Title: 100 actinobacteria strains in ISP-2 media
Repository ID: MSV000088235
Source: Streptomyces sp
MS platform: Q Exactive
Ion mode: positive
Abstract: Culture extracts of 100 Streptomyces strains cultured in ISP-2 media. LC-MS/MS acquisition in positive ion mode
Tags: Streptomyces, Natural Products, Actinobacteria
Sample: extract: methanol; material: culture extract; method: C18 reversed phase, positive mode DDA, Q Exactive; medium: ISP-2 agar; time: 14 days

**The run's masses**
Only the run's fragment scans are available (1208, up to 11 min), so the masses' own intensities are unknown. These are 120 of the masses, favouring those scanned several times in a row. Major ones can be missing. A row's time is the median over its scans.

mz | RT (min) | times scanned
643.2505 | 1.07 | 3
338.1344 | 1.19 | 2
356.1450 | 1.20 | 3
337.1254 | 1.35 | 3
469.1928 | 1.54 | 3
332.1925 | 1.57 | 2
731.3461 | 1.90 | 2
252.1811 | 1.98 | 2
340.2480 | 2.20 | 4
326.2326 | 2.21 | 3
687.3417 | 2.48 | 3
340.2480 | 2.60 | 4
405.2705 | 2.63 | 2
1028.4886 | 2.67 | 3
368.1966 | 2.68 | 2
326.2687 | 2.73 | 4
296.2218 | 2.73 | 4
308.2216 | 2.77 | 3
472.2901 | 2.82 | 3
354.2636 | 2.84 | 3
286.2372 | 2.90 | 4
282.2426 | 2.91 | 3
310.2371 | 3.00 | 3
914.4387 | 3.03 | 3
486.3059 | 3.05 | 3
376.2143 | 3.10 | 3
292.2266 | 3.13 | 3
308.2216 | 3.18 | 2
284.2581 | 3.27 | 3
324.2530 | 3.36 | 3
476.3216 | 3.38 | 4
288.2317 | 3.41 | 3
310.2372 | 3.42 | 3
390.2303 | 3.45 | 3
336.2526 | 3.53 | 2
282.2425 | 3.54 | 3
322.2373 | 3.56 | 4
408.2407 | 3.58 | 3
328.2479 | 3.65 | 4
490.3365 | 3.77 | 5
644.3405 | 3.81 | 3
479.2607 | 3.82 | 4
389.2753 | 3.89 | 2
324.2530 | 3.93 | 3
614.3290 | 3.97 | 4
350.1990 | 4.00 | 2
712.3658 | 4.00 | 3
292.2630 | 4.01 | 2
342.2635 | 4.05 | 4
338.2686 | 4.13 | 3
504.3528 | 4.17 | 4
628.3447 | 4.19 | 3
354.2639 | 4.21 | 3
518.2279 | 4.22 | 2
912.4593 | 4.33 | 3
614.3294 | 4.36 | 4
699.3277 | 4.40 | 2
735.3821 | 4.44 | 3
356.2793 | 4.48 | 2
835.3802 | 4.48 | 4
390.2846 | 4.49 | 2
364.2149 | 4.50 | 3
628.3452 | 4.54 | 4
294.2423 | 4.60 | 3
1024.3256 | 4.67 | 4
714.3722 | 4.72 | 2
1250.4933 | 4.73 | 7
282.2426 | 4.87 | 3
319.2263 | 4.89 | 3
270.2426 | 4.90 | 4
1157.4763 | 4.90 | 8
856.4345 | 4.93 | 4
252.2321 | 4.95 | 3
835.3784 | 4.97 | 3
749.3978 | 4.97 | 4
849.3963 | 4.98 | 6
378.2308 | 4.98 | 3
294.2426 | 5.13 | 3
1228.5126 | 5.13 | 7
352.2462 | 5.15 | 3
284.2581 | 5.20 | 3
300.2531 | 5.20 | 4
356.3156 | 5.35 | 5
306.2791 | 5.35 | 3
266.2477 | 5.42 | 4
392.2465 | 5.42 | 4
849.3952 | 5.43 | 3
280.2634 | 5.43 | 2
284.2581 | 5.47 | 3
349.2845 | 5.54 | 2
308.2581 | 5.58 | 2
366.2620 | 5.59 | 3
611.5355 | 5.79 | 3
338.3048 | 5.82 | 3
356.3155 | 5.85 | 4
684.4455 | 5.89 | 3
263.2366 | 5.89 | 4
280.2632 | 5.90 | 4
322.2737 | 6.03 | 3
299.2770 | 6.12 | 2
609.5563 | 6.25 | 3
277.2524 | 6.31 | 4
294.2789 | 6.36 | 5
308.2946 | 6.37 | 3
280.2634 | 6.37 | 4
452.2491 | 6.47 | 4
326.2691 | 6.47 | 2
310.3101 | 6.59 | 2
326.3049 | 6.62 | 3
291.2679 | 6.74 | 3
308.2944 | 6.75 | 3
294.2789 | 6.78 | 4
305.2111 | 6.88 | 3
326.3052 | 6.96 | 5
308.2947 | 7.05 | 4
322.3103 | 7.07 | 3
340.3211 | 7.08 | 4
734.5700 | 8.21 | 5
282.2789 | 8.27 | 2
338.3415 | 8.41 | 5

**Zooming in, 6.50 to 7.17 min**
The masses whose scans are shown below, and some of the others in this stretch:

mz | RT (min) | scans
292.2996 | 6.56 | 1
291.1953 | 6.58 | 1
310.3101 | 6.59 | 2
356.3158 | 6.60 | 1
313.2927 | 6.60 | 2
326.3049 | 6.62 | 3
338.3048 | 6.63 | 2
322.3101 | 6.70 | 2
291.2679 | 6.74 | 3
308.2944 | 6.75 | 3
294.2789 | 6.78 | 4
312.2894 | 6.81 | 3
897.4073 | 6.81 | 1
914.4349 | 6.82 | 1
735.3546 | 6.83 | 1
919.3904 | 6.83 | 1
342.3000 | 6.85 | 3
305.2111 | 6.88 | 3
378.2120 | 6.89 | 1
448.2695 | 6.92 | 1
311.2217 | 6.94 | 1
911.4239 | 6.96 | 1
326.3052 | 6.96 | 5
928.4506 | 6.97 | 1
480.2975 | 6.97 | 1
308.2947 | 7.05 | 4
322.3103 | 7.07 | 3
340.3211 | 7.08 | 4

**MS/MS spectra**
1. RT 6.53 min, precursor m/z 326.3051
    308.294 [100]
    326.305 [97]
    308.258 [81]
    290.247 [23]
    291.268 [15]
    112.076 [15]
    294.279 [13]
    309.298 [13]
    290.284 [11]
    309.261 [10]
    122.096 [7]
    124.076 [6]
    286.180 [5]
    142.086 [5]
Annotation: The ion is C20H40NO2+.
Peak formulas, by exact mass:
  m/z 326.305 precursor
  m/z 308.294 C20H38NO+ (loss of H2O)
  m/z 294.279 C19H36NO+ (loss of CH4O)
  m/z 291.268 C20H35O+ (loss of H2O + NH3)
  m/z 290.284 C20H36N+ (loss of 2 H2O)
  m/z 142.086 C7H12NO2+
  m/z 124.076 C7H10NO+
  m/z 122.096 C8H12N+
  m/z 112.076 C6H10NO+

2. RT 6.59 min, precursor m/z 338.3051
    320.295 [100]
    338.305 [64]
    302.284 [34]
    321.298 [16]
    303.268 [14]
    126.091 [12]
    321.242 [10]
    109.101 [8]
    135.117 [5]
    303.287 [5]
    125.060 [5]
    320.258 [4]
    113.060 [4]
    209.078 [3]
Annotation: Likely formula C21H39NO2 ([M+H]+, ion C21H40NO2+).
Peak formulas, by exact mass:
  m/z 338.305 precursor
  m/z 320.295 C21H38NO+ (loss of H2O)
  m/z 303.268 C21H35O+ (loss of H2O + NH3)
  m/z 302.284 C21H36N+ (loss of 2 H2O)
  m/z 135.117 C10H15+
  m/z 126.091 C7H12NO+
  m/z 125.060 C7H9O2+
  m/z 109.101 C8H13+

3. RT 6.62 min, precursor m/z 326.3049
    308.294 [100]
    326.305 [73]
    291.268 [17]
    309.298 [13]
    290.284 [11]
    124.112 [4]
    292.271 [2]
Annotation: Likely formula C20H39NO2 ([M+H]+, ion C20H40NO2+).
Peak formulas, by exact mass:
  m/z 326.305 precursor
  m/z 308.294 C20H38NO+ (loss of H2O)
  m/z 291.268 C20H35O+ (loss of H2O + NH3)
  m/z 290.284 C20H36N+ (loss of 2 H2O)
  m/z 124.112 C8H14N+
Chance of each structure for C20H39NO2 [M+H]+:
  2-amino-1-hydroxyicos-11-en-3-one, CCCCCCCCC=CCCCCCCCC(=O)C(N)CO 0.07
  CCCCCCCCCCCC1CC(O)CC2(CCCCN2)O1 (in silico) 0.03
  none of these 0.90

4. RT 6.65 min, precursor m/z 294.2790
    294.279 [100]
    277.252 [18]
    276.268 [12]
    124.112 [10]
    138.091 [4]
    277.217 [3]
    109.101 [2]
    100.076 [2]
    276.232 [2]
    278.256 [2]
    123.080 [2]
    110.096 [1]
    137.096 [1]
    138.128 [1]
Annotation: The ion is C19H36NO+.
Peak formulas, by exact mass:
  m/z 294.279 precursor
  m/z 277.252 C19H33O+ (loss of NH3)
  m/z 276.268 C19H34N+ (loss of H2O)
  m/z 138.128 C9H16N+
  m/z 138.091 C8H12NO+
  m/z 137.096 C9H13O+
  m/z 124.112 C8H14N+
  m/z 123.080 C8H11O+
  m/z 110.096 C7H12N+
  m/z 109.101 C8H13+
  m/z 100.076 C5H10NO+

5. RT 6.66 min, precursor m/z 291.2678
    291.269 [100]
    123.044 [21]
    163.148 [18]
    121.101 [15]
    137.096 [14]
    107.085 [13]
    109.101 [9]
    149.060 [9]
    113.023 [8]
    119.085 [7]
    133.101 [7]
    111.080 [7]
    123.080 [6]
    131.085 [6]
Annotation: Ion formula probably C20H35O+.
Peak formulas, by exact mass:
  m/z 291.269 precursor
  m/z 163.148 C12H19+
  m/z 137.096 C9H13O+
  m/z 133.101 C10H13+
  m/z 131.085 C10H11+
  m/z 123.080 C8H11O+
  m/z 121.101 C9H13+
  m/z 119.085 C9H11+
  m/z 111.080 C7H11O+
  m/z 109.101 C8H13+
  m/z 107.085 C8H11+

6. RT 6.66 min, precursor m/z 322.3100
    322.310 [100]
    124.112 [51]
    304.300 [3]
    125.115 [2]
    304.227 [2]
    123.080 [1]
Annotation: Ion formula probably C21H40NO+.
Peak formulas, by exact mass:
  m/z 322.310 precursor
  m/z 304.300 C21H38N+ (loss of H2O)
  m/z 124.112 C8H14N+

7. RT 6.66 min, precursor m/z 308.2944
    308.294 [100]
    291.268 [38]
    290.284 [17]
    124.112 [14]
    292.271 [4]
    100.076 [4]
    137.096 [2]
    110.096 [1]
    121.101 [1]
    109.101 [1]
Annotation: The ion is C20H38NO+.
Peak formulas, by exact mass:
  m/z 308.294 precursor
  m/z 291.268 C20H35O+ (loss of NH3)
  m/z 290.284 C20H36N+ (loss of H2O)
  m/z 137.096 C9H13O+
  m/z 124.112 C8H14N+
  m/z 100.076 C5H10NO+

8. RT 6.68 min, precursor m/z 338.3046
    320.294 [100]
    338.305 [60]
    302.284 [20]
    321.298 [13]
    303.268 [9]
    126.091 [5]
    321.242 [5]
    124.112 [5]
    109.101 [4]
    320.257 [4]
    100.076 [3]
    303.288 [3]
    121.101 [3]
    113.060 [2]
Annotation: Likely formula C21H39NO2 ([M+H]+, ion C21H40NO2+).
Peak formulas, by exact mass:
  m/z 338.305 precursor
  m/z 320.294 C21H38NO+ (loss of H2O)
  m/z 303.268 C21H35O+ (loss of H2O + NH3)
  m/z 302.284 C21H36N+ (loss of 2 H2O)
  m/z 126.091 C7H12NO+
  m/z 124.112 C8H14N+

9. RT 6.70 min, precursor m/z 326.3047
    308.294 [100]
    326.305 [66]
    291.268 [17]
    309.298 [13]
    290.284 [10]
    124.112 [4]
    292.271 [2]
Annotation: Likely formula C20H39NO2 ([M+H]+, ion C20H40NO2+).
Peak formulas, by exact mass:
  m/z 326.305 precursor
  m/z 308.294 C20H38NO+ (loss of H2O)
  m/z 291.268 C20H35O+ (loss of H2O + NH3)
  m/z 290.284 C20H36N+ (loss of 2 H2O)
  m/z 124.112 C8H14N+
Chance of each structure for C20H39NO2 [M+H]+:
  2-amino-1-hydroxyicos-11-en-3-one, CCCCCCCCC=CCCCCCCCC(=O)C(N)CO 0.07
  CCCCCCCCCCCC1CC(O)CC2(CCCCN2)O1 (in silico) 0.03
  none of these 0.90

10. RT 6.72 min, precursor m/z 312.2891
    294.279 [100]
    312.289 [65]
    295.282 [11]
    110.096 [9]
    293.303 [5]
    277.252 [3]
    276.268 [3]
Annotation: Likely formula C19H37NO2 ([M+H]+, ion C19H38NO2+).
Peak formulas, by exact mass:
  m/z 312.289 precursor
  m/z 294.279 C19H36NO+ (loss of H2O)
  m/z 110.096 C7H12N+

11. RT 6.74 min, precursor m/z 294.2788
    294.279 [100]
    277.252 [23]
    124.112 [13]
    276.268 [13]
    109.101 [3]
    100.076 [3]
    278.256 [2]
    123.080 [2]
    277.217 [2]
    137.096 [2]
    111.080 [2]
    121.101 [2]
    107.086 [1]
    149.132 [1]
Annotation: The ion is C19H36NO+.
Peak formulas, by exact mass:
  m/z 294.279 precursor
  m/z 277.252 C19H33O+ (loss of NH3)
  m/z 276.268 C19H34N+ (loss of H2O)
  m/z 149.132 C11H17+
  m/z 137.096 C9H13O+
  m/z 124.112 C8H14N+
  m/z 123.080 C8H11O+
  m/z 121.101 C9H13+
  m/z 111.080 C7H11O+
  m/z 109.101 C8H13+
  m/z 107.086 C8H11+
  m/z 100.076 C5H10NO+

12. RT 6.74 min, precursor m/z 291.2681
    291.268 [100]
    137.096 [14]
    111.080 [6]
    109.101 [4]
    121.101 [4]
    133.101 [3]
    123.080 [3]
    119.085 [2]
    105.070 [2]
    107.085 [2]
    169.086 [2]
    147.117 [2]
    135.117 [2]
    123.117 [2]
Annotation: The ion is C20H35O+.
Peak formulas, by exact mass:
  m/z 291.268 precursor
  m/z 147.117 C11H15+
  m/z 137.096 C9H13O+
  m/z 135.117 C10H15+
  m/z 133.101 C10H13+
  m/z 123.117 C9H15+
  m/z 123.080 C8H11O+
  m/z 121.101 C9H13+
  m/z 119.085 C9H11+
  m/z 111.080 C7H11O+
  m/z 109.101 C8H13+
  m/z 107.085 C8H11+
  m/z 105.070 C8H9+

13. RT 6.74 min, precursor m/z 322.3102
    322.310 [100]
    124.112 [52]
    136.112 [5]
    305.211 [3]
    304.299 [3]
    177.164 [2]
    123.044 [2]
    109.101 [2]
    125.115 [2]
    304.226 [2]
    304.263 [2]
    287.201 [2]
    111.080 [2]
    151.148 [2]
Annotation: Ion formula probably C21H40NO+.
Peak formulas, by exact mass:
  m/z 322.310 precursor
  m/z 304.299 C21H38N+ (loss of H2O)
  m/z 177.164 C13H21+
  m/z 136.112 C9H14N+
  m/z 124.112 C8H14N+
  m/z 109.101 C8H13+
Chance of each structure for C21H39NO [M+H]+:
  1-(8-methyl-8-azabicyclo[3.2.1]octan-3-yl)tridecan-1-one, CCCCCCCCCCCCC(=O)C1CC2CCC(C1)N2C 0.39
  none of these 0.61

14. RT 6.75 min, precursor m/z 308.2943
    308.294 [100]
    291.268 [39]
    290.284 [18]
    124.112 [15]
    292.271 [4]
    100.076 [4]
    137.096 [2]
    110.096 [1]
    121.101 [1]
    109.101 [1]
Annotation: The ion is C20H38NO+.
Peak formulas, by exact mass:
  m/z 308.294 precursor
  m/z 291.268 C20H35O+ (loss of NH3)
  m/z 290.284 C20H36N+ (loss of H2O)
  m/z 124.112 C8H14N+
  m/z 100.076 C5H10NO+

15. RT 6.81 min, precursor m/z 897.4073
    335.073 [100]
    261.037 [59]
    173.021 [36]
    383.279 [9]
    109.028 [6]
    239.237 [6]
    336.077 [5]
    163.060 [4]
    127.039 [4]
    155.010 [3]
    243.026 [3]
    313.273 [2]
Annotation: Ion formula probably C37H70O22P+.
Peak formulas, by exact mass:
  m/z 383.279 C22H39O5+
  m/z 335.073 C9H20O11P+
  m/z 261.037 C6H14O9P+
  m/z 239.237 C16H31O+
  m/z 173.021 C3H10O6P+
  m/z 163.060 C6H11O5+
  m/z 127.039 C6H7O3+
  m/z 109.028 C6H5O2+
Chance of each structure for C37H69O22P [M+H]+:
  LPIM2(16:0/0:0), CCCCCCCCCCCCCCCC(=O)OCC(O)COP(=O)(O)OC1C(OC2OC(CO)C(O)C(O)C2O)C(O)C(O)C(O)C1OC1OC(CO)C(O)C(O)C1O 0.37
  none of these 0.63

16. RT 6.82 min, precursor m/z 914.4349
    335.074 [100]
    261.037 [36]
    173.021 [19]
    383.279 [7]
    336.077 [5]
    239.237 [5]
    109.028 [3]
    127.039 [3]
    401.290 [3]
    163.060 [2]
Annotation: Ion formula probably C37H73NO22P+.
Peak formulas, by exact mass:
  m/z 383.279 C22H39O5+
  m/z 335.074 C9H20O11P+
  m/z 261.037 C6H14O9P+
  m/z 239.237 C16H31O+
  m/z 173.021 C3H10O6P+
Chance of each structure for C37H69O22P [M+NH4]+:
  LPIM2(16:0/0:0), CCCCCCCCCCCCCCCC(=O)OCC(O)COP(=O)(O)OC1C(OC2OC(CO)C(O)C(O)C2O)C(O)C(O)C(O)C1OC1OC(CO)C(O)C(O)C1O 0.19
  none of these 0.81

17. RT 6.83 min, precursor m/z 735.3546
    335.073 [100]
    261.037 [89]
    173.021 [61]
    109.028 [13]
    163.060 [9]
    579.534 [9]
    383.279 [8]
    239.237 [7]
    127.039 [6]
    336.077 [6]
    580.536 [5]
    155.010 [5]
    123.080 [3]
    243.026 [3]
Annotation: Tentatively LPIM1(16:0/0:0), CCCCCCCCCCCCCCCC(=O)OCC(O)COP(=O)(O)OC1C(O)C(O)C(O)C(O)C1OC1OC(CO)C(O)C(O)C1O or a related isomer (C31H59O17P, [M+H]+).
Peak formulas, by exact mass:
  m/z 383.279 C22H39O5+
  m/z 335.073 C9H20O11P+
  m/z 261.037 C6H14O9P+
  m/z 239.237 C16H31O+
  m/z 173.021 C3H10O6P+
  m/z 163.060 C6H11O5+
  m/z 155.010 C3H8O5P+
  m/z 127.039 C6H7O3+
  m/z 109.028 C6H5O2+

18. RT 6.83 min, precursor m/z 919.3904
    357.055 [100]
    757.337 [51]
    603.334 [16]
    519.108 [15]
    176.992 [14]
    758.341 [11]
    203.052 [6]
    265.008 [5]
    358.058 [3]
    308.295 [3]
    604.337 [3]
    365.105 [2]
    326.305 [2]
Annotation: Ion formula probably C37H69NaO22P+. Class: Glycerophospholipids.
Peak formulas, by exact mass:
  m/z 757.337 C31H59NaO17P+
  m/z 519.108 C15H29NaO16P+
  m/z 265.008 C6H11NaO8P+
  m/z 203.052 C6H12NaO6+
  m/z 176.992 C3H7NaO5P+
Chance of each structure for C37H69O22P [M+Na]+:
  LPIM2(16:0/0:0), CCCCCCCCCCCCCCCC(=O)OCC(O)COP(=O)(O)OC1C(OC2OC(CO)C(O)C(O)C2O)C(O)C(O)C(O)C1OC1OC(CO)C(O)C(O)C1O 0.25
  none of these 0.75

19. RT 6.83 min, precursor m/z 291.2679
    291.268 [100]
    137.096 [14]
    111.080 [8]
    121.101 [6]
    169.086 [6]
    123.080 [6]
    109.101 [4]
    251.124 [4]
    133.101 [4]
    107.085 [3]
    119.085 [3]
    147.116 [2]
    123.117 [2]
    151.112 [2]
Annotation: The ion is C20H35O+.
Peak formulas, by exact mass:
  m/z 291.268 precursor
  m/z 151.112 C10H15O+
  m/z 147.116 C11H15+
  m/z 137.096 C9H13O+
  m/z 133.101 C10H13+
  m/z 123.117 C9H15+
  m/z 123.080 C8H11O+
  m/z 121.101 C9H13+
  m/z 119.085 C9H11+
  m/z 111.080 C7H11O+
  m/z 109.101 C8H13+
  m/z 107.085 C8H11+

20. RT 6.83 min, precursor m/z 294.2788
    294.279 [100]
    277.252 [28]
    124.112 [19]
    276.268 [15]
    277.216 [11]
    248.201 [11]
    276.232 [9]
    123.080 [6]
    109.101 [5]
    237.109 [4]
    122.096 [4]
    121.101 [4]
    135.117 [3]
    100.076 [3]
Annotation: The ion is C19H36NO+.
Peak formulas, by exact mass:
  m/z 294.279 precursor
  m/z 277.252 C19H33O+ (loss of NH3)
  m/z 276.268 C19H34N+ (loss of H2O)
  m/z 135.117 C10H15+
  m/z 124.112 C8H14N+
  m/z 123.080 C8H11O+
  m/z 122.096 C8H12N+
  m/z 121.101 C9H13+
  m/z 109.101 C8H13+
  m/z 100.076 C5H10NO+

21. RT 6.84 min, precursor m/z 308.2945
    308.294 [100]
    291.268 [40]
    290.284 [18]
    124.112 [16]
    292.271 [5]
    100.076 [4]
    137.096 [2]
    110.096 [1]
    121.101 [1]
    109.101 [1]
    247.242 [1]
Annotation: The ion is C20H38NO+.
Peak formulas, by exact mass:
  m/z 308.294 precursor
  m/z 291.268 C20H35O+ (loss of NH3)
  m/z 290.284 C20H36N+ (loss of H2O)
  m/z 137.096 C9H13O+
  m/z 124.112 C8H14N+
  m/z 100.076 C5H10NO+

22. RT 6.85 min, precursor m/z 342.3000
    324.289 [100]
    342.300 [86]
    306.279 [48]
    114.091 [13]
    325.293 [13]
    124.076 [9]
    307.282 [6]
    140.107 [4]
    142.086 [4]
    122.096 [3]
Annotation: Likely formula C20H39NO3 ([M+H]+, ion C20H40NO3+).
Peak formulas, by exact mass:
  m/z 342.300 precursor
  m/z 324.289 C20H38NO2+ (loss of H2O)
  m/z 306.279 C20H36NO+ (loss of 2 H2O)
  m/z 142.086 C7H12NO2+
  m/z 140.107 C8H14NO+
  m/z 124.076 C7H10NO+
  m/z 114.091 C6H12NO+

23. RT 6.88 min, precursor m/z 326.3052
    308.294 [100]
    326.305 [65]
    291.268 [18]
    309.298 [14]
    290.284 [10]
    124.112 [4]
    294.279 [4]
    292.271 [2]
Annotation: Likely formula C20H39NO2 ([M+H]+, ion C20H40NO2+).
Peak formulas, by exact mass:
  m/z 326.305 precursor
  m/z 308.294 C20H38NO+ (loss of H2O)
  m/z 291.268 C20H35O+ (loss of H2O + NH3)
  m/z 290.284 C20H36N+ (loss of 2 H2O)
  m/z 124.112 C8H14N+
Chance of each structure for C20H39NO2 [M+H]+:
  2-amino-1-hydroxyicos-11-en-3-one, CCCCCCCCC=CCCCCCCCC(=O)C(N)CO 0.07
  CCCCCCCCCCCC1CC(O)CC2(CCCCN2)O1 (in silico) 0.03
  none of these 0.90

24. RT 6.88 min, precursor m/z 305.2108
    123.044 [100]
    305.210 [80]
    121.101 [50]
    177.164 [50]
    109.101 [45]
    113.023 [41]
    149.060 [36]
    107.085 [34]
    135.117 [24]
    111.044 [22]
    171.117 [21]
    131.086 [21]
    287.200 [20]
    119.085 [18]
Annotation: The ion is C19H29O3+.
Peak formulas, by exact mass:
  m/z 305.210 precursor
  m/z 287.200 C19H27O2+ (loss of H2O)
  m/z 177.164 C13H21+
  m/z 171.117 C13H15+
  m/z 149.060 C9H9O2+
  m/z 135.117 C10H15+
  m/z 131.086 C10H11+
  m/z 123.044 C7H7O2+
  m/z 121.101 C9H13+
  m/z 119.085 C9H11+
  m/z 113.023 C5H5O3+
  m/z 111.044 C6H7O2+
  m/z 109.101 C8H13+
  m/z 107.085 C8H11+

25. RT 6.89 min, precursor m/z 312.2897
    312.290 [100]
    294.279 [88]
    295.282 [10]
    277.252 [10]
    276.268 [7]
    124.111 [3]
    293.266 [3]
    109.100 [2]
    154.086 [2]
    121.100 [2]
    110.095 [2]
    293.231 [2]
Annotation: The ion is C19H38NO2+. Another ion of the same compound would help confirm this.
Peak formulas, by exact mass:
  m/z 312.290 precursor
  m/z 294.279 C19H36NO+ (loss of H2O)
  m/z 277.252 C19H33O+ (loss of H2O + NH3)
  m/z 276.268 C19H34N+ (loss of 2 H2O)

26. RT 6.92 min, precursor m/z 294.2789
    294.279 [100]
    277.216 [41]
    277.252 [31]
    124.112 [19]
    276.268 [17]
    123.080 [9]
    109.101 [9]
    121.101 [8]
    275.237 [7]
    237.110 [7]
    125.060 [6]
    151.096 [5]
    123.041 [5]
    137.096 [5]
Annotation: The ion is C19H36NO+. Possibly formed in the source.
Peak formulas, by exact mass:
  m/z 294.279 precursor
  m/z 277.252 C19H33O+ (loss of NH3)
  m/z 276.268 C19H34N+ (loss of H2O)
  m/z 137.096 C9H13O+
  m/z 124.112 C8H14N+
  m/z 123.080 C8H11O+
  m/z 121.101 C9H13+
  m/z 109.101 C8H13+

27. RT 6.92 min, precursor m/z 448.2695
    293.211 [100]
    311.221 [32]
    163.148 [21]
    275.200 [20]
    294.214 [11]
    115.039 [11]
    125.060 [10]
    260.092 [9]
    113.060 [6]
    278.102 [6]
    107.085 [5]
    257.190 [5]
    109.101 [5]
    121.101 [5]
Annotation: Ion formula probably C25H38NO6+.
Peak formulas, by exact mass:
  m/z 311.221 C18H31O4+
  m/z 293.211 C18H29O3+
  m/z 278.102 C14H16NO5+
  m/z 275.200 C18H27O2+
  m/z 260.092 C14H14NO4+
  m/z 257.190 C18H25O+
  m/z 163.148 C12H19+
  m/z 125.060 C7H9O2+
  m/z 121.101 C9H13+
  m/z 115.039 C5H7O3+
  m/z 113.060 C6H9O2+
  m/z 109.101 C8H13+
  m/z 107.085 C8H11+

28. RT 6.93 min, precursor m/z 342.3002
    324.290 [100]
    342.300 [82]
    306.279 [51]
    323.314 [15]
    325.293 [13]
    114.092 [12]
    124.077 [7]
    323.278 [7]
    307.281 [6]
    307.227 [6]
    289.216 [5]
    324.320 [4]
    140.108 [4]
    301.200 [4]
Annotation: Neutral losses: H2O to 324.290, 2 H2O to 306.279. Tentative formulas, best first: C20H40NO3+ 0.92. If right, neutral C20H39NO3, [M+H]+. Assuming C20H40NO3+: peaks explained: 324.290 C20H38NO2+, 306.279 C20H36NO+, 124.077 C7H10NO+, 114.092 C6H12NO+.

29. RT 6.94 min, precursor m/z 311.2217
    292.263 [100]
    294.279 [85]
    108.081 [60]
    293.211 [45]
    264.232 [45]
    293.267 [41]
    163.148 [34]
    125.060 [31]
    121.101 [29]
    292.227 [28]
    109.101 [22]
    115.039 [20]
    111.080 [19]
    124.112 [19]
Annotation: Ion formula probably C18H31O4+.

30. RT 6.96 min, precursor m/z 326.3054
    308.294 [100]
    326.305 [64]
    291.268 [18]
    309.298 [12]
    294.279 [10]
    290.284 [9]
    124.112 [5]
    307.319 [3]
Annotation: Likely formula C20H39NO2 ([M+H]+, ion C20H40NO2+).
Peak formulas, by exact mass:
  m/z 326.305 precursor
  m/z 308.294 C20H38NO+ (loss of H2O)
  m/z 294.279 C19H36NO+ (loss of CH4O)
  m/z 291.268 C20H35O+ (loss of H2O + NH3)
  m/z 290.284 C20H36N+ (loss of 2 H2O)
  m/z 124.112 C8H14N+
Chance of each structure for C20H39NO2 [M+H]+:
  2-amino-1-hydroxyicos-11-en-3-one, CCCCCCCCC=CCCCCCCCC(=O)C(N)CO 0.07
  CCCCCCCCCCCC1CC(O)CC2(CCCCN2)O1 (in silico) 0.03
  none of these 0.90

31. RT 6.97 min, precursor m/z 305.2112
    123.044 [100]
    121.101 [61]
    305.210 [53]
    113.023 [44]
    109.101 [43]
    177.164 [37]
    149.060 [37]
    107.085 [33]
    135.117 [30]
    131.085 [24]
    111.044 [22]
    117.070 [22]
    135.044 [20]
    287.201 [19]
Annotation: The ion is C19H29O3+.
Peak formulas, by exact mass:
  m/z 305.210 precursor
  m/z 287.201 C19H27O2+ (loss of H2O)
  m/z 177.164 C13H21+
  m/z 149.060 C9H9O2+
  m/z 135.117 C10H15+
  m/z 135.044 C8H7O2+
  m/z 131.085 C10H11+
  m/z 123.044 C7H7O2+
  m/z 121.101 C9H13+
  m/z 117.070 C9H9+
  m/z 113.023 C5H5O3+
  m/z 111.044 C6H7O2+
  m/z 109.101 C8H13+
  m/z 107.085 C8H11+

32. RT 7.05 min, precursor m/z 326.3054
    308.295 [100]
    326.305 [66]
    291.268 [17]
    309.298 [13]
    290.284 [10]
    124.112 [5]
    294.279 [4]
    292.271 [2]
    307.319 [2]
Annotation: Likely formula C20H39NO2 ([M+H]+, ion C20H40NO2+).
Peak formulas, by exact mass:
  m/z 326.305 precursor
  m/z 308.295 C20H38NO+ (loss of H2O)
  m/z 291.268 C20H35O+ (loss of H2O + NH3)
  m/z 290.284 C20H36N+ (loss of 2 H2O)
  m/z 124.112 C8H14N+
Chance of each structure for C20H39NO2 [M+H]+:
  2-amino-1-hydroxyicos-11-en-3-one, CCCCCCCCC=CCCCCCCCC(=O)C(N)CO 0.07
  CCCCCCCCCCCC1CC(O)CC2(CCCCN2)O1 (in silico) 0.03
  none of these 0.90

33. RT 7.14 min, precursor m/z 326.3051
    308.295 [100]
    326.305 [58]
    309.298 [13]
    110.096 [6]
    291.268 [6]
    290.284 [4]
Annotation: Likely formula C20H39NO2 ([M+H]+, ion C20H40NO2+).
Peak formulas, by exact mass:
  m/z 326.305 precursor
  m/z 308.295 C20H38NO+ (loss of H2O)
  m/z 291.268 C20H35O+ (loss of H2O + NH3)
  m/z 290.284 C20H36N+ (loss of 2 H2O)
  m/z 110.096 C7H12N+
Chance of each structure for C20H39NO2 [M+H]+:
  2-amino-1-hydroxyicos-11-en-3-one, CCCCCCCCC=CCCCCCCCC(=O)C(N)CO 0.07
  CCCCCCCCCCCC1CC(O)CC2(CCCCN2)O1 (in silico) 0.03
  none of these 0.90

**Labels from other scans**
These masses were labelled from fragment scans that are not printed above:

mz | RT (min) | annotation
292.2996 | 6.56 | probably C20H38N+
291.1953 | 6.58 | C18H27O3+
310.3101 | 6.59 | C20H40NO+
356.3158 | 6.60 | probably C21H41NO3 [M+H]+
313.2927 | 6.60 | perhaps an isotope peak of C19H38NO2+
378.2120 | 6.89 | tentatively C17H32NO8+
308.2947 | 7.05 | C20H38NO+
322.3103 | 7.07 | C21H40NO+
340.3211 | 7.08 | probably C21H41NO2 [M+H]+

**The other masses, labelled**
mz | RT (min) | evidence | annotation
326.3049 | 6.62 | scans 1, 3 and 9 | probably C20H39NO2 [M+H]+
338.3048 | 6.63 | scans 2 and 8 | probably C21H39NO2 [M+H]+
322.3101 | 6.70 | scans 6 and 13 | tentatively C21H40NO+
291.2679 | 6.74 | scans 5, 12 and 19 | tentatively C20H35O+
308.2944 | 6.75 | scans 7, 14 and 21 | C20H38NO+
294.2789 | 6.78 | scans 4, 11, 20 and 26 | C19H36NO+
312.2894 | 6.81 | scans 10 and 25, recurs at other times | probably C19H37NO2 [M+H]+ (perhaps background, or a peak's tail)
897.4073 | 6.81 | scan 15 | tentatively C37H70O22P+
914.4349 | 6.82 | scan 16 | tentatively C37H73NO22P+
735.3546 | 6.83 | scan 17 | tentatively LPIM1(16:0/0:0) or an isomer, C31H59O17P [M+H]+
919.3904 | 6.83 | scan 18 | tentatively C37H69NaO22P+
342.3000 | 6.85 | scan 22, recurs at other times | probably C20H39NO3 [M+H]+ (perhaps background, or a peak's tail)
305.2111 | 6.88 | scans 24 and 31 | C19H29O3+
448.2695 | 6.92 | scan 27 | tentatively C25H38NO6+
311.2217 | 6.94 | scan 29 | tentatively C18H31O4+
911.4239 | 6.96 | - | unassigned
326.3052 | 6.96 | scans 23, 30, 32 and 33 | probably C20H39NO2 [M+H]+
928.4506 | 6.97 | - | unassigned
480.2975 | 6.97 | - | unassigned